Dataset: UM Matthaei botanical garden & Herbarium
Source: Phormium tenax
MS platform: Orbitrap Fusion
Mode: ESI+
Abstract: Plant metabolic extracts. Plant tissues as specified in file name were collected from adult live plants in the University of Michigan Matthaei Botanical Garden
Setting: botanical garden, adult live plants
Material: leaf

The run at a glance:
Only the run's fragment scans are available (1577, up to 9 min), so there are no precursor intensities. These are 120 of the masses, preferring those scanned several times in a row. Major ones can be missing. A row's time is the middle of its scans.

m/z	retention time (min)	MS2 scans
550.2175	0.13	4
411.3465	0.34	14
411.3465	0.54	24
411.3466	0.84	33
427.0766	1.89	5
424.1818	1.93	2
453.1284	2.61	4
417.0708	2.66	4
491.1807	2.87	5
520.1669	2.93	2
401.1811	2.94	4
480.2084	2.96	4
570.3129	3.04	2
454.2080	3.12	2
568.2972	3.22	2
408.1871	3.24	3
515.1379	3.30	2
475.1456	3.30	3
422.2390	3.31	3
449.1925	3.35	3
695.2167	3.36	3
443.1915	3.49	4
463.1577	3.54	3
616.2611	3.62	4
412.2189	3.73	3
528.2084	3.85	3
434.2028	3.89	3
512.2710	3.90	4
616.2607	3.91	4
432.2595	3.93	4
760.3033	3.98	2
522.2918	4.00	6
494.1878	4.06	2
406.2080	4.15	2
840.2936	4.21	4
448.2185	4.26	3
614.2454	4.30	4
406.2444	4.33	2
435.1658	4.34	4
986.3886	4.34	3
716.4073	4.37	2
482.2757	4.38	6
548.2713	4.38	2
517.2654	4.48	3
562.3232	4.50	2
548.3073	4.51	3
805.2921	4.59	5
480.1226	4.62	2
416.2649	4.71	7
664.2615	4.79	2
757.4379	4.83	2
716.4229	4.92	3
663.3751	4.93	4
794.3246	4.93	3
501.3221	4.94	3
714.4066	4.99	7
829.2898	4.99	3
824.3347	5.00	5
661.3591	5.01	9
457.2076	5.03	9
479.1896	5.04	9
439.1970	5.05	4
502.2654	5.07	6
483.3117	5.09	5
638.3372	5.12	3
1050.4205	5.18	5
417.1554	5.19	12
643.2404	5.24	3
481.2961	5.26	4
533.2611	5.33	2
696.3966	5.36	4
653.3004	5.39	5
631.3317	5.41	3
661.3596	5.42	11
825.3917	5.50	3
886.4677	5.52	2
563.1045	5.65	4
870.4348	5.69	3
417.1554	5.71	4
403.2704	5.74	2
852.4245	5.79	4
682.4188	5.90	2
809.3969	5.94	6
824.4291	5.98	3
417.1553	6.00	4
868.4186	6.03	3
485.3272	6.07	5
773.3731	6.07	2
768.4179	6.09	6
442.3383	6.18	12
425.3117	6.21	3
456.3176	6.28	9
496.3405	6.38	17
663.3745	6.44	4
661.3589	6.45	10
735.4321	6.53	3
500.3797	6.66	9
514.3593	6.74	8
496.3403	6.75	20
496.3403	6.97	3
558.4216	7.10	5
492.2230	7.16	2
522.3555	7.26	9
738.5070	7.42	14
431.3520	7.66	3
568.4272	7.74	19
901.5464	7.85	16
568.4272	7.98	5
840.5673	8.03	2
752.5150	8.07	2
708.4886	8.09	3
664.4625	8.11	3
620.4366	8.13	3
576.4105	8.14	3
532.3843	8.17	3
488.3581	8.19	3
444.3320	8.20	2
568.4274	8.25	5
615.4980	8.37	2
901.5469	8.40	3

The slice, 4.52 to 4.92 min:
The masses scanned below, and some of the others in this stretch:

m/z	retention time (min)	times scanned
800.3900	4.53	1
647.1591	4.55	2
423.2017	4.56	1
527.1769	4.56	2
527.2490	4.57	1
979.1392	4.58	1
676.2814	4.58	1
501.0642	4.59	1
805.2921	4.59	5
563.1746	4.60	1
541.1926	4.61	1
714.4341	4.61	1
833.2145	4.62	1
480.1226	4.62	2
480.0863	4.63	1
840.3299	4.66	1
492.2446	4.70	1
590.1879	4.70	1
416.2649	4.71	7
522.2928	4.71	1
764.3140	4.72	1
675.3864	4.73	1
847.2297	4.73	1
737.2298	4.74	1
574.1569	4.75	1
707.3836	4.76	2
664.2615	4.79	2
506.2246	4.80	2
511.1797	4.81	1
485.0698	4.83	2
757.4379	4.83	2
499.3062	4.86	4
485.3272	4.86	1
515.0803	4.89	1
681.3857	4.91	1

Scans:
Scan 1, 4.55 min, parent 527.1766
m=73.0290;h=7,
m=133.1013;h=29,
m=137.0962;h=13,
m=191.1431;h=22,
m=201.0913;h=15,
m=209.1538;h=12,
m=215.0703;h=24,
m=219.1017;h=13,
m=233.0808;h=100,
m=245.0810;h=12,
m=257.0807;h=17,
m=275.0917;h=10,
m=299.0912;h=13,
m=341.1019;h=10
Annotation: Likely formula C24H30O13 ([M+H]+, ion C24H31O13+). Class: Organooxygen compounds.
Peak assignments:
- m/z 73.0290 C3H5O2+
- m/z 133.1013 C10H13+
- m/z 137.0962 C9H13O+
- m/z 191.1431 C13H19O+
- m/z 201.0913 C13H13O2+
- m/z 209.1538 C13H21O2+
- m/z 215.0703 C13H11O3+
- m/z 219.1017 C13H15O3+
- m/z 233.0808 C13H13O4+
- m/z 245.0810 C14H13O4+
- m/z 257.0807 C15H13O4+
- m/z 275.0917 C15H15O5+
- m/z 299.0912 C17H15O5+
Possible structures for C24H30O13 [M+H]+ (probability):
- CC(=O)c1c(C)cc2c(O)ccc(OC3OC(COC4OCC(O)C(O)C4O)C(O)C(O)C3O)c2c1O (25%)
- CC(=O)c1c(C)cc2cc(O)cc(OC3OC(COC4OCC(O)C(O)C4O)C(O)C(O)C3O)c2c1O (in silico) (7%)
- other (68%)

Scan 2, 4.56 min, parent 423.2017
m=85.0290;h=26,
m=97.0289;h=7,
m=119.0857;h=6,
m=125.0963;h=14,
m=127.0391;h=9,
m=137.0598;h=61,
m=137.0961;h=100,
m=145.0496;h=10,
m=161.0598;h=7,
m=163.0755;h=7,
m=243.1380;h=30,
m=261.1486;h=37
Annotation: Likely formula C22H30O8 ([M+H]+, ion C22H31O8+).
Peak assignments:
- m/z 85.0290 C4H5O2+
- m/z 97.0289 C5H5O2+
- m/z 119.0857 C9H11+
- m/z 125.0963 C8H13O+
- m/z 127.0391 C6H7O3+
- m/z 137.0598 C8H9O2+
- m/z 137.0961 C9H13O+
- m/z 145.0496 C6H9O4+
- m/z 161.0598 C10H9O2+
- m/z 163.0755 C10H11O2+
- m/z 243.1380 C16H19O2+ (loss of C6H12O6)
- m/z 261.1486 C16H21O3+ (loss of C6H10O5)

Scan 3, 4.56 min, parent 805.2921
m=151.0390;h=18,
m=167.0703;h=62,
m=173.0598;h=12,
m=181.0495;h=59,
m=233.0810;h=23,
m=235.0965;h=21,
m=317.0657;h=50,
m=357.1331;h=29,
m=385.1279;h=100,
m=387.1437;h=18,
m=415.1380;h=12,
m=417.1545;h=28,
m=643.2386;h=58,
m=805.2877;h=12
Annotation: Composition C39H49O18+; not identified further. Class: Lignan glycosides.
Peak assignments:
- m/z 151.0390 C8H7O3+
- m/z 167.0703 C9H11O3+
- m/z 173.0598 C11H9O2+
- m/z 181.0495 C9H9O4+
- m/z 233.0810 C13H13O4+
- m/z 235.0965 C13H15O4+
- m/z 317.0657 C16H13O7+
- m/z 357.1331 C20H21O6+
- m/z 385.1279 C21H21O7+
- m/z 387.1437 C21H23O7+
- m/z 415.1380 C22H23O8+
- m/z 417.1545 C22H25O8+
- m/z 643.2386 C33H39O13+ (loss of C6H10O5)
- m/z 805.2877 C39H49O18+ precursor

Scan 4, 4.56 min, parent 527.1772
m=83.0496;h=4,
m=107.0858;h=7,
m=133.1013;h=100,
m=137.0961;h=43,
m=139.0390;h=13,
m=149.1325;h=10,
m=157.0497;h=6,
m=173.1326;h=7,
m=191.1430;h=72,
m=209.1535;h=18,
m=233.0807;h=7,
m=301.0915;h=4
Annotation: Level 4: C24H30O13 | [M+H]+.
Peak assignments:
- m/z 83.0496 C5H7O+
- m/z 107.0858 C8H11+
- m/z 133.1013 C10H13+
- m/z 137.0961 C9H13O+
- m/z 139.0390 C7H7O3+
- m/z 149.1325 C11H17+
- m/z 157.0497 C7H9O4+
- m/z 173.1326 C13H17+
- m/z 191.1430 C13H19O+
- m/z 209.1535 C13H21O2+
- m/z 233.0807 C13H13O4+
- m/z 301.0915 C13H17O8+

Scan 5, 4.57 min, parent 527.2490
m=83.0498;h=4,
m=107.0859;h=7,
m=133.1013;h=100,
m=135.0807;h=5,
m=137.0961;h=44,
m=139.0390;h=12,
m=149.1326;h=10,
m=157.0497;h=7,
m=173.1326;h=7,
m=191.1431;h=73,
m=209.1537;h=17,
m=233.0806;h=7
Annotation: Composition C26H39O11+; not identified further.
Peak assignments:
- m/z 83.0498 C5H7O+
- m/z 107.0859 C8H11+
- m/z 133.1013 C10H13+
- m/z 135.0807 C9H11O+
- m/z 137.0961 C9H13O+
- m/z 139.0390 C7H7O3+
- m/z 149.1326 C11H17+
- m/z 157.0497 C7H9O4+
- m/z 173.1326 C13H17+
- m/z 191.1431 C13H19O+
- m/z 209.1537 C13H21O2+
- m/z 233.0806 C13H13O4+

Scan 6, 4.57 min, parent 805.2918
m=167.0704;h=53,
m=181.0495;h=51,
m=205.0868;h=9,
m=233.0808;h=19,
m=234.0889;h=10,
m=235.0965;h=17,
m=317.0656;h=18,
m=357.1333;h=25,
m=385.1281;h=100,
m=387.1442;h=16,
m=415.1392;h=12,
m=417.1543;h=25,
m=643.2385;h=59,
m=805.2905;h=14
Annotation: Composition C39H49O18+; not identified further.
Peak assignments:
- m/z 167.0704 C9H11O3+
- m/z 181.0495 C9H9O4+
- m/z 205.0868 C12H13O3+
- m/z 233.0808 C13H13O4+
- m/z 235.0965 C13H15O4+
- m/z 317.0656 C16H13O7+
- m/z 357.1333 C20H21O6+
- m/z 385.1281 C21H21O7+
- m/z 387.1442 C21H23O7+
- m/z 415.1392 C22H23O8+
- m/z 417.1543 C22H25O8+
- m/z 643.2385 C33H39O13+ (loss of C6H10O5)
- m/z 805.2905 C39H49O18+ precursor

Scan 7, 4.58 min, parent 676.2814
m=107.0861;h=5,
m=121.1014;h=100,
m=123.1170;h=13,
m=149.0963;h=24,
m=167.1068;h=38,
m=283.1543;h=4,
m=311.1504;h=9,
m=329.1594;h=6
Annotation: Likely formula C30H42O16 ([M+NH4]+, ion C30H46NO16+).
Peak assignments:
- m/z 107.0861 C8H11+
- m/z 121.1014 C9H13+
- m/z 123.1170 C9H15+
- m/z 149.0963 C10H13O+
- m/z 167.1068 C10H15O2+
- m/z 283.1543 C15H23O5+
- m/z 329.1594 C16H25O7+

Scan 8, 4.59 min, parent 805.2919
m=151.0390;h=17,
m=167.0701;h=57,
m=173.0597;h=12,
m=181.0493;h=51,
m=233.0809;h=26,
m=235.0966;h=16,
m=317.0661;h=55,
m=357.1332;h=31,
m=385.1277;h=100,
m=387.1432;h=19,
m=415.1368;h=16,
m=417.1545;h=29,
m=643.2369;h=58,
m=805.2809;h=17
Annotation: Composition C39H49O18+; not identified further. Class: Lignan glycosides.
Peak assignments:
- m/z 151.0390 C8H7O3+
- m/z 167.0701 C9H11O3+
- m/z 173.0597 C11H9O2+
- m/z 181.0493 C9H9O4+
- m/z 233.0809 C13H13O4+
- m/z 235.0966 C13H15O4+
- m/z 317.0661 C16H13O7+
- m/z 357.1332 C20H21O6+
- m/z 385.1277 C21H21O7+
- m/z 387.1432 C21H23O7+
- m/z 417.1545 C22H25O8+
- m/z 643.2369 C33H39O13+ (loss of C6H10O5)

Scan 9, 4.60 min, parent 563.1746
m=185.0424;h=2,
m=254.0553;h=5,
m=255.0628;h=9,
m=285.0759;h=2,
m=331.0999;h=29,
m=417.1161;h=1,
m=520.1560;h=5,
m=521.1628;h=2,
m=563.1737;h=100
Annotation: Tentatively CC(=O)c1c(C)cc2c(O)ccc(OC3OC(COC4OC(C)C(O)C(O)C4O)C(O)C(O)C3O)c2c1O or a related isomer (C25H32O13, [M+Na]+). Class: Organooxygen compounds.
Peak assignments:
- m/z 185.0424 C6H10NaO5+
- m/z 254.0553 C13H11NaO4+•
- m/z 255.0628 C13H12NaO4+
- m/z 285.0759 C16H13O5+
- m/z 331.0999 C12H20NaO9+
- m/z 417.1161 C19H22NaO9+ (loss of C6H10O4)
- m/z 521.1628 C23H30NaO12+ (loss of C2H2O)
- m/z 563.1737 C25H32NaO13+ precursor
Possible structures for C25H32O13 [M+Na]+ (probability):
- CC(=O)c1c(C)cc2c(O)ccc(OC3OC(COC4OC(C)C(O)C(O)C4O)C(O)C(O)C3O)c2c1O (19%)
- other (81%)

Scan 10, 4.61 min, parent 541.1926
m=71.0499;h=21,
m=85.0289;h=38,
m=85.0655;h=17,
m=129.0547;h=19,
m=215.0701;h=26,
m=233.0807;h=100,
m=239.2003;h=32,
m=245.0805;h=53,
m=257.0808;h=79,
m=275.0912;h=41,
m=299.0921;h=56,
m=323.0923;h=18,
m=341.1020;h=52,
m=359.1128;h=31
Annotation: Elutes with scan 9, and together they fit one molecule, C25H32O13, as [M+Na]+ there and [M+H]+ here. The ion is then C25H33O13+.
Peak assignments:
- m/z 71.0499 C4H7O+
- m/z 85.0289 C4H5O2+
- m/z 85.0655 C5H9O+
- m/z 129.0547 C6H9O3+
- m/z 215.0701 C13H11O3+
- m/z 233.0807 C13H13O4+
- m/z 239.2003 C15H27O2+
- m/z 245.0805 C14H13O4+
- m/z 257.0808 C15H13O4+
- m/z 275.0912 C15H15O5+
- m/z 299.0921 C17H15O5+
- m/z 359.1128 C19H19O7+ (loss of C6H14O6)
Possible structures for C25H32O13 [M+H]+ (probability):
- CC(=O)c1c(C)cc2c(O)ccc(OC3OC(COC4OC(C)C(O)C(O)C4O)C(O)C(O)C3O)c2c1O (9%)
- CC(=O)c1c(C)cc2cc(O)cc(OC3OC(COC4OC(C)C(O)C(O)C4O)C(O)C(O)C3O)c2c1O (8%)
- other (83%)

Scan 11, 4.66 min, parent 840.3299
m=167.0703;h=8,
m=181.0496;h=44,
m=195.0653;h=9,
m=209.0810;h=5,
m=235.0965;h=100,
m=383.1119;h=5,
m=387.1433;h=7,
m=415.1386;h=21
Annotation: Likely formula C39H50O19 ([M+NH4]+, ion C39H54NO19+). Class: Lignan glycosides.
Peak assignments:
- m/z 167.0703 C9H11O3+
- m/z 181.0496 C9H9O4+
- m/z 195.0653 C10H11O4+
- m/z 209.0810 C11H13O4+
- m/z 235.0965 C13H15O4+
- m/z 383.1119 C21H19O7+
- m/z 387.1433 C21H23O7+
- m/z 415.1386 C22H23O8+

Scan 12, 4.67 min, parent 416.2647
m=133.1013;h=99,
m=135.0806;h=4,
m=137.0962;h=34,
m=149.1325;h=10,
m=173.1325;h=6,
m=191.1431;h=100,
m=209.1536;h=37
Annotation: Best ion formula, uncertain: C21H38NO7+.
Peak assignments:
- m/z 133.1013 C10H13+
- m/z 135.0806 C9H11O+
- m/z 137.0962 C9H13O+
- m/z 149.1325 C11H17+
- m/z 173.1325 C13H17+
- m/z 191.1431 C13H19O+
- m/z 209.1536 C13H21O2+

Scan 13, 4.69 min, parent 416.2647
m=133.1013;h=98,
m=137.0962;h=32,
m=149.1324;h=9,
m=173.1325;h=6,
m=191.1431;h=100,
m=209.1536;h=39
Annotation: Best ion formula, uncertain: C21H38NO7+.
Peak assignments:
- m/z 133.1013 C10H13+
- m/z 137.0962 C9H13O+
- m/z 149.1324 C11H17+
- m/z 173.1325 C13H17+
- m/z 191.1431 C13H19O+
- m/z 209.1536 C13H21O2+

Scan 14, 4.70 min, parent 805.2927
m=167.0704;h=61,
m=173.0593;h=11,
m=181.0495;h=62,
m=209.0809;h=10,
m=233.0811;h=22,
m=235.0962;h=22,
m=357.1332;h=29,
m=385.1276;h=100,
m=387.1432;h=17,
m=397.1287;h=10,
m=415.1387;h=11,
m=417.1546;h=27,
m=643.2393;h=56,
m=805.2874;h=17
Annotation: Composition C39H49O18+; not identified further. Class: Lignan glycosides.
Peak assignments:
- m/z 167.0704 C9H11O3+
- m/z 173.0593 C11H9O2+
- m/z 181.0495 C9H9O4+
- m/z 209.0809 C11H13O4+
- m/z 233.0811 C13H13O4+
- m/z 235.0962 C13H15O4+
- m/z 357.1332 C20H21O6+
- m/z 385.1276 C21H21O7+
- m/z 387.1432 C21H23O7+
- m/z 397.1287 C22H21O7+
- m/z 415.1387 C22H23O8+
- m/z 417.1546 C22H25O8+
- m/z 643.2393 C33H39O13+ (loss of C6H10O5)
- m/z 805.2874 C39H49O18+ precursor

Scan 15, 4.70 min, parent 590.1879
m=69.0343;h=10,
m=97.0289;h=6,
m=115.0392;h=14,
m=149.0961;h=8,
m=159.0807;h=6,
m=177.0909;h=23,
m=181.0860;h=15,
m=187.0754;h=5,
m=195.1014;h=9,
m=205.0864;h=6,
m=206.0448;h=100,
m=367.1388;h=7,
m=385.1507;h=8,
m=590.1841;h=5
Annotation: Best ion formula, uncertain: C28H32NO13+.
Peak assignments:
- m/z 69.0343 C4H5O+
- m/z 97.0289 C5H5O2+
- m/z 115.0392 C5H7O3+
- m/z 149.0961 C10H13O+
- m/z 159.0807 C11H11O+
- m/z 177.0909 C11H13O2+
- m/z 181.0860 C10H13O3+
- m/z 187.0754 C12H11O2+
- m/z 195.1014 C11H15O3+
- m/z 205.0864 C12H13O3+
- m/z 206.0448 C10H8NO4+
- m/z 367.1388 C18H23O8+
- m/z 385.1507 C18H25O9+
- m/z 590.1841 C28H32NO13+ precursor

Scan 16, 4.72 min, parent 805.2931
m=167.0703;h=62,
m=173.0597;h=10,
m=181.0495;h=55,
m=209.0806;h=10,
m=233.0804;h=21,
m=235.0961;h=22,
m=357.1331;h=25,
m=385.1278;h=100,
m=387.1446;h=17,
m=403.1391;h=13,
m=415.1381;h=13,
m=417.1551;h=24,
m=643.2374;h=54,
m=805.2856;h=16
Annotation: Composition C39H49O18+; not identified further. Class: Lignan glycosides.
Peak assignments:
- m/z 167.0703 C9H11O3+
- m/z 173.0597 C11H9O2+
- m/z 181.0495 C9H9O4+
- m/z 209.0806 C11H13O4+
- m/z 233.0804 C13H13O4+
- m/z 235.0961 C13H15O4+
- m/z 357.1331 C20H21O6+
- m/z 385.1278 C21H21O7+
- m/z 387.1446 C21H23O7+
- m/z 403.1391 C21H23O8+
- m/z 415.1381 C22H23O8+
- m/z 417.1551 C22H25O8+
- m/z 643.2374 C33H39O13+ (loss of C6H10O5)
- m/z 805.2856 C39H49O18+ precursor

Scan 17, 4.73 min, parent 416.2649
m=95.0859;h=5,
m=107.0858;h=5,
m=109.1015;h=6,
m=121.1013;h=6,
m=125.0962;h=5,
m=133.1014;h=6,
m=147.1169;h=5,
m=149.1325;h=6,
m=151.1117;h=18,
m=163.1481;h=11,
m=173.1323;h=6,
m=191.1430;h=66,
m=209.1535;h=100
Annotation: Composition C21H38NO7+; not identified further.
Peak assignments:
- m/z 95.0859 C7H11+
- m/z 107.0858 C8H11+
- m/z 109.1015 C8H13+
- m/z 121.1013 C9H13+
- m/z 125.0962 C8H13O+
- m/z 133.1014 C10H13+
- m/z 147.1169 C11H15+
- m/z 149.1325 C11H17+
- m/z 151.1117 C10H15O+
- m/z 163.1481 C12H19+
- m/z 173.1323 C13H17+
- m/z 191.1430 C13H19O+
- m/z 209.1535 C13H21O2+

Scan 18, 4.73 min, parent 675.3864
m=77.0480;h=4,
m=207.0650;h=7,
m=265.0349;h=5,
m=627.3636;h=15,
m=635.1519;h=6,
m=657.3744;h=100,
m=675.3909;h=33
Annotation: Precursor loses H2O to 657.3744. Ranked ion formulas (unconfirmed): C36H55N2O10+, score 0.63. Top candidate: [M+H]+ of C36H54N2O10. Assuming C36H55N2O10+: fragment formulas: 657.3744 C36H53N2O9+, 627.3636 C35H51N2O8+, 265.0349 C12H9O7+, 207.0650 C11H11O4+. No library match.

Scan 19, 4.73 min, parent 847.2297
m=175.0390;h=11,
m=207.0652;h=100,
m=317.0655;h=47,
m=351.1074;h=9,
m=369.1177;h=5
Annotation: Composition C39H43O21+; not identified further. Class: Flavonoids.
Peak assignments:
- m/z 175.0390 C10H7O3+
- m/z 207.0652 C11H11O4+
- m/z 317.0655 C16H13O7+
- m/z 351.1074 C17H19O8+
- m/z 369.1177 C17H21O9+

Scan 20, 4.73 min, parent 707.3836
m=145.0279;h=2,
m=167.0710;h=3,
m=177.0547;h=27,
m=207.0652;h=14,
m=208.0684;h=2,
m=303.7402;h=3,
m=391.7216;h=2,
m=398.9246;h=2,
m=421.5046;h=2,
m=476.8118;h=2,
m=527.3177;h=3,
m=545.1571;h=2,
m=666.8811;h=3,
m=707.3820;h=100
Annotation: Likely formula C32H60O15 ([M+Na]+, ion C32H60NaO15+). This ion alone may not settle the call.
Peak assignments:
- m/z 145.0279 C9H5O2+
- m/z 167.0710 C9H11O3+
- m/z 177.0547 C10H9O3+
- m/z 207.0652 C11H11O4+
- m/z 527.3177 C26H48NaO9+ (loss of C6H12O6)
- m/z 707.3820 C32H60NaO15+ precursor

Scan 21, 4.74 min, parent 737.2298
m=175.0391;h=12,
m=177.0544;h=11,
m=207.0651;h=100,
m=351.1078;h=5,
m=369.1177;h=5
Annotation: Likely formula C34H42O19 ([M+H-H2O]+, ion C34H41O18+). Class: Cinnamic acids and derivatives.
Peak assignments:
- m/z 175.0391 C10H7O3+
- m/z 177.0544 C10H9O3+
- m/z 207.0651 C11H11O4+
- m/z 351.1078 C17H19O8+
- m/z 369.1177 C17H21O9+
Possible structures for C34H42O19 [M+H-H2O]+ (probability):
- 1,2-Disinapoylgentiobiose, COc1cc(C=CC(=O)OC2OC(COC3OC(CO)C(O)C(O)C3O)C(O)C(O)C2OC(=O)C=Cc2cc(OC)c(O)c(OC)c2)cc(OC)c1O (6%)
- 3',6-Disinapoylsucrose, COc1cc(C=CC(=O)OCC2OC(OC3(CO)OC(CO)C(O)C3OC(=O)C=Cc3cc(OC)c(O)c(OC)c3)C(O)C(O)C2O)cc(OC)c1O (6%)
- COc1cc(C=CC(=O)OCC2OC(CO)(OC3OC(CO)C(O)C(OC(=O)C=Cc4cc(OC)c(O)c(OC)c4)C3O)C(O)C2O)cc(OC)c1O (3%)
- other (85%)

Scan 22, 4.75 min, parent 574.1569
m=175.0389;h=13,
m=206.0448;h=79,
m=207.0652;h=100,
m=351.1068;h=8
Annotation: Likely formula C27H27NO13 ([M+H]+, ion C27H28NO13+). Class: Organooxygen compounds.
Peak assignments:
- m/z 175.0389 C10H7O3+
- m/z 206.0448 C10H8NO4+
- m/z 207.0652 C11H11O4+
- m/z 351.1068 C17H19O8+

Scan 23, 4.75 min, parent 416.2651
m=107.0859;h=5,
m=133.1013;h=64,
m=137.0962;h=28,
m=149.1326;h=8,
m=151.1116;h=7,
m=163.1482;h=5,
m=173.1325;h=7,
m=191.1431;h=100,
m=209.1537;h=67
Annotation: Likely formula C21H34O7 ([M+NH4]+, ion C21H38NO7+).
Peak assignments:
- m/z 107.0859 C8H11+
- m/z 133.1013 C10H13+
- m/z 137.0962 C9H13O+
- m/z 149.1326 C11H17+
- m/z 151.1116 C10H15O+
- m/z 163.1482 C12H19+
- m/z 173.1325 C13H17+
- m/z 191.1431 C13H19O+
- m/z 209.1537 C13H21O2+

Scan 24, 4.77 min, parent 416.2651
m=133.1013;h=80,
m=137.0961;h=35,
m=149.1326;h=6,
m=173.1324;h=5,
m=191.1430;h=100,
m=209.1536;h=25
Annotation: Best ion formula, uncertain: C21H38NO7+.
Peak assignments:
- m/z 133.1013 C10H13+
- m/z 137.0961 C9H13O+
- m/z 149.1326 C11H17+
- m/z 173.1324 C13H17+
- m/z 191.1430 C13H19O+
- m/z 209.1536 C13H21O2+

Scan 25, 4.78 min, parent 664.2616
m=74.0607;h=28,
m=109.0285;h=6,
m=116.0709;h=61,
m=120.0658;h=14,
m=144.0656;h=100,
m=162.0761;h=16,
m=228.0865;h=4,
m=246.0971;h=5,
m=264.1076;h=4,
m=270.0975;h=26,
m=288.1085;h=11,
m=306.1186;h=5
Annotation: By mass alone: 162.0761 C6H12NO4+, 144.0656 C6H10NO3+, 120.0658 C4H10NO3+, 116.0709 C5H10NO2+, 109.0285 C6H5O2+. Ranked ion formulas (unconfirmed): C32H42NO14+, score 0.50. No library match.

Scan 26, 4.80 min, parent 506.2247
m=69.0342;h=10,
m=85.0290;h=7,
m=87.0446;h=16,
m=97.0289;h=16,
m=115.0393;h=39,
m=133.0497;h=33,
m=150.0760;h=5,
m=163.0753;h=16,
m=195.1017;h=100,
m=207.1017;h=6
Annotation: Likely formula C22H32O12 ([M+NH4]+, ion C22H36NO12+). Class: Organooxygen compounds.
Peak assignments:
- m/z 69.0342 C4H5O+
- m/z 85.0290 C4H5O2+
- m/z 87.0446 C4H7O2+
- m/z 97.0289 C5H5O2+
- m/z 115.0393 C5H7O3+
- m/z 133.0497 C5H9O4+
- m/z 150.0760 C5H12NO4+
- m/z 163.0753 C10H11O2+
- m/z 195.1017 C11H15O3+
- m/z 207.1017 C12H15O3+
Possible structures for C22H32O12 [M+NH4]+ (probability):
- C=CCc1cc(OC)c(OC2OC(COC3OCC(O)(CO)C3O)C(O)C(O)C2O)c(OC)c1 (in silico) (19%)
- other (81%)

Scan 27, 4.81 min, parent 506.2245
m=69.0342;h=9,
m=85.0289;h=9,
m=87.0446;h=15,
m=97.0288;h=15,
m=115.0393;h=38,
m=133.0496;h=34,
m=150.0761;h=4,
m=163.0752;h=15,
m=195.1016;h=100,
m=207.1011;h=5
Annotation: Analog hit: Gaultherin | COC(=O)c1ccccc1OC1OC(COC2OCC(O)C(O)C2O)C(O)C(O)C1O | [M+NH4]+ | delta +42.0470 | +C3H6. That gives C22H32O12 ([M+NH4]+). Treat the relationship as a lead only.
Peak assignments:
- m/z 69.0342 C4H5O+
- m/z 85.0289 C4H5O2+
- m/z 87.0446 C4H7O2+
- m/z 97.0288 C5H5O2+
- m/z 115.0393 C5H7O3+
- m/z 133.0496 C5H9O4+
- m/z 163.0752 C10H11O2+
- m/z 195.1016 C11H15O3+

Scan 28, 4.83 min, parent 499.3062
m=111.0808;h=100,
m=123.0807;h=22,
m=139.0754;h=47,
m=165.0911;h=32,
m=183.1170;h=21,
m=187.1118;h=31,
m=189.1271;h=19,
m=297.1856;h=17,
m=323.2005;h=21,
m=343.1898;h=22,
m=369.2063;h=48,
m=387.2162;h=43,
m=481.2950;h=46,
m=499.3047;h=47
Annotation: Composition C30H43O6+; not identified further.
Peak assignments:
- m/z 111.0808 C7H11O+
- m/z 123.0807 C8H11O+
- m/z 139.0754 C8H11O2+
- m/z 165.0911 C10H13O2+
- m/z 183.1170 C14H15+
- m/z 187.1118 C13H15O+
- m/z 189.1271 C13H17O+
- m/z 297.1856 C20H25O2+
- m/z 323.2005 C22H27O2+ (loss of C8H16O4)
- m/z 343.1898 C21H27O4+ (loss of C9H16O2)
- m/z 369.2063 C23H29O4+ (loss of C7H14O2)
- m/z 387.2162 C23H31O5+ (loss of C7H12O)
- m/z 481.2950 C30H41O5+ (loss of H2O)
- m/z 499.3047 C30H43O6+ precursor

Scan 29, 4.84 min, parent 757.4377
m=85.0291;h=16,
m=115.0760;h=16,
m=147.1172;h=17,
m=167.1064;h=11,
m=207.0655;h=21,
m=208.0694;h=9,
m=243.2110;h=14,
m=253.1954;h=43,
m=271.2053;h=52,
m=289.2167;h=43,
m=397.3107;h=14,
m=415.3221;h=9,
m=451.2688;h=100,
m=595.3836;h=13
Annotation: Likely formula C39H64O14 ([M+H]+, ion C39H65O14+). Class: Steroids and steroid derivatives.
Peak assignments:
- m/z 85.0291 C4H5O2+
- m/z 115.0760 C6H11O2+
- m/z 147.1172 C11H15+
- m/z 167.1064 C10H15O2+
- m/z 207.0655 C11H11O4+
- m/z 243.2110 C18H27+
- m/z 253.1954 C19H25+
- m/z 271.2053 C19H27O+
- m/z 289.2167 C19H29O2+
- m/z 397.3107 C27H41O2+
- m/z 415.3221 C27H43O3+
- m/z 451.2688 C25H39O7+
- m/z 595.3836 C33H55O9+ (loss of C6H10O5)

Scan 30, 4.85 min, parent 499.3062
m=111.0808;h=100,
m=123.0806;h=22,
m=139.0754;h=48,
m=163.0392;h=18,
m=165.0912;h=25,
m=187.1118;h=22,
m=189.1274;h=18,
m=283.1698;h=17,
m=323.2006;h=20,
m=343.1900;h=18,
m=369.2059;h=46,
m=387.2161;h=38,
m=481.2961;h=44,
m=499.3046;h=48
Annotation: Composition C30H43O6+; not identified further.
Peak assignments:
- m/z 111.0808 C7H11O+
- m/z 123.0806 C8H11O+
- m/z 139.0754 C8H11O2+
- m/z 163.0392 C9H7O3+
- m/z 165.0912 C10H13O2+
- m/z 187.1118 C13H15O+
- m/z 189.1274 C13H17O+
- m/z 283.1698 C19H23O2+
- m/z 323.2006 C22H27O2+ (loss of C8H16O4)
- m/z 343.1900 C21H27O4+ (loss of C9H16O2)
- m/z 369.2059 C23H29O4+ (loss of C7H14O2)
- m/z 387.2161 C23H31O5+ (loss of C7H12O)
- m/z 481.2961 C30H41O5+ (loss of H2O)
- m/z 499.3046 C30H43O6+ precursor

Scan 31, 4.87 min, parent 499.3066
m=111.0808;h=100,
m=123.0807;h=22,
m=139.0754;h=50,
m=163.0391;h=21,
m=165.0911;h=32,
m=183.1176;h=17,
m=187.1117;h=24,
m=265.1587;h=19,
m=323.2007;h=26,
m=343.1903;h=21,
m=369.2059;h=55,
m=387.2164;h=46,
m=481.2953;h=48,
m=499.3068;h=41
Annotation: Composition C30H43O6+; not identified further. Class: Steroids and steroid derivatives.
Peak assignments:
- m/z 111.0808 C7H11O+
- m/z 123.0807 C8H11O+
- m/z 139.0754 C8H11O2+
- m/z 163.0391 C9H7O3+
- m/z 165.0911 C10H13O2+
- m/z 183.1176 C14H15+
- m/z 187.1117 C13H15O+
- m/z 265.1587 C19H21O+
- m/z 323.2007 C22H27O2+ (loss of C8H16O4)
- m/z 343.1903 C21H27O4+ (loss of C9H16O2)
- m/z 369.2059 C23H29O4+ (loss of C7H14O2)
- m/z 387.2164 C23H31O5+ (loss of C7H12O)
- m/z 481.2953 C30H41O5+ (loss of H2O)
- m/z 499.3068 C30H43O6+ precursor

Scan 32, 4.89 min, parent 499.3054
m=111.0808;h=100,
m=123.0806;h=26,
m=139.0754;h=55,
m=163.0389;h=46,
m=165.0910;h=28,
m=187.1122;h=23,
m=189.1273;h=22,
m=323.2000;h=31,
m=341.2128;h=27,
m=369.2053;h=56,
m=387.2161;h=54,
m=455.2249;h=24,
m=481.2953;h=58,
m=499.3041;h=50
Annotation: Composition C30H43O6+; not identified further.
Peak assignments:
- m/z 111.0808 C7H11O+
- m/z 123.0806 C8H11O+
- m/z 139.0754 C8H11O2+
- m/z 163.0389 C9H7O3+
- m/z 165.0910 C10H13O2+
- m/z 187.1122 C13H15O+
- m/z 189.1273 C13H17O+
- m/z 323.2000 C22H27O2+ (loss of C8H16O4)
- m/z 369.2053 C23H29O4+ (loss of C7H14O2)
- m/z 387.2161 C23H31O5+ (loss of C7H12O)
- m/z 481.2953 C30H41O5+ (loss of H2O)
- m/z 499.3041 C30H43O6+ precursor

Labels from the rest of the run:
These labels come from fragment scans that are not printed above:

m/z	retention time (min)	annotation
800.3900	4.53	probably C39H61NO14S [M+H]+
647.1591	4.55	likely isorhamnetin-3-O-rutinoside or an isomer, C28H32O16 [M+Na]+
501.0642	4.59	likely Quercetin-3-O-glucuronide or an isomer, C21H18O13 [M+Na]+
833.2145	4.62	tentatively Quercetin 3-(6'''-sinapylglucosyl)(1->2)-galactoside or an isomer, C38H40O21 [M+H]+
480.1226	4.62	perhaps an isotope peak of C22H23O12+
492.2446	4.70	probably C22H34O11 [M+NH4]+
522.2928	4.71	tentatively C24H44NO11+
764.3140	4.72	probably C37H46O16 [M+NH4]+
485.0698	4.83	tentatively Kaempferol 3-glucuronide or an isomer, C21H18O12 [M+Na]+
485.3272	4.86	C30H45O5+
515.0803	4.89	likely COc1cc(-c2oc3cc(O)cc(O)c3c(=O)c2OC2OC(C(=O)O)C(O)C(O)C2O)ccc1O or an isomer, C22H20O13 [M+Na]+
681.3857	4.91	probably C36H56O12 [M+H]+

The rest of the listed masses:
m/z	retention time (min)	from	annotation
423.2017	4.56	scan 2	probably C22H30O8 [M+H]+
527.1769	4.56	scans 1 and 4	probably C24H30O13 [M+H]+
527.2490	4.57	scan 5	C26H39O11+
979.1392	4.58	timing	probably [2M+Na]+ of the molecule that gives 501.0642 (likely Quercetin-3-O-glucuronide or an isomer)
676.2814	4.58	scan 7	probably C30H42O16 [M+NH4]+
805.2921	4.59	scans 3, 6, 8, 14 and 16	C39H49O18+
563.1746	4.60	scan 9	tentatively CC(=O)c1c(C)cc2c(O)ccc(OC3OC(COC4OC(C)C(O)C(O)C4O)C(O)C(O)C3O)c2c1O or an isomer, C25H32O13 [M+Na]+
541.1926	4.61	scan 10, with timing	probably [M+H]+ of the molecule that gives 563.1746 (C25H32O13)
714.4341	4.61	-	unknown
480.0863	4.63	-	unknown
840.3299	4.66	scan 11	probably C39H50O19 [M+NH4]+
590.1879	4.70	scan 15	tentatively C28H32NO13+
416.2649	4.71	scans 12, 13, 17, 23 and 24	probably C21H34O7 [M+NH4]+
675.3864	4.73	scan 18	unknown
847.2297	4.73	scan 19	C39H43O21+
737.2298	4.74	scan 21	probably C34H42O19 [M+H-H2O]+
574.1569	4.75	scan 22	probably C27H27NO13 [M+H]+
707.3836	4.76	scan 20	probably C32H60O15 [M+Na]+
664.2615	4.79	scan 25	unknown
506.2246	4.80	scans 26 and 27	probably C22H32O12 [M+NH4]+
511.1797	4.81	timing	probably [M+Na]+ of the molecule that gives 506.2246 (C22H32O12)
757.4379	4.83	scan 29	probably C39H64O14 [M+H]+
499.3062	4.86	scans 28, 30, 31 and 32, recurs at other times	C30H43O6+ (perhaps background, or a peak's tail)

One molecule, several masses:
- At 4.59 min, 2 masses probably come from one molecule, likely Quercetin-3-O-glucuronide or an isomer (C21H18O13): 501.0642 [M+Na]+ and 979.1392 [2M+Na]+.
- At 4.60 min, 2 masses probably come from one molecule, tentatively CC(=O)c1c(C)cc2c(O)ccc(OC3OC(COC4OC(C)C(O)C(O)C4O)C(O)C(O)C3O)c2c1O or an isomer (C25H32O13): 563.1746 [M+Na]+ and 541.1926 [M+H]+.
- At 4.80 min, 2 masses probably come from one molecule, C22H32O12: 506.2246 [M+NH4]+ and 511.1797 [M+Na]+.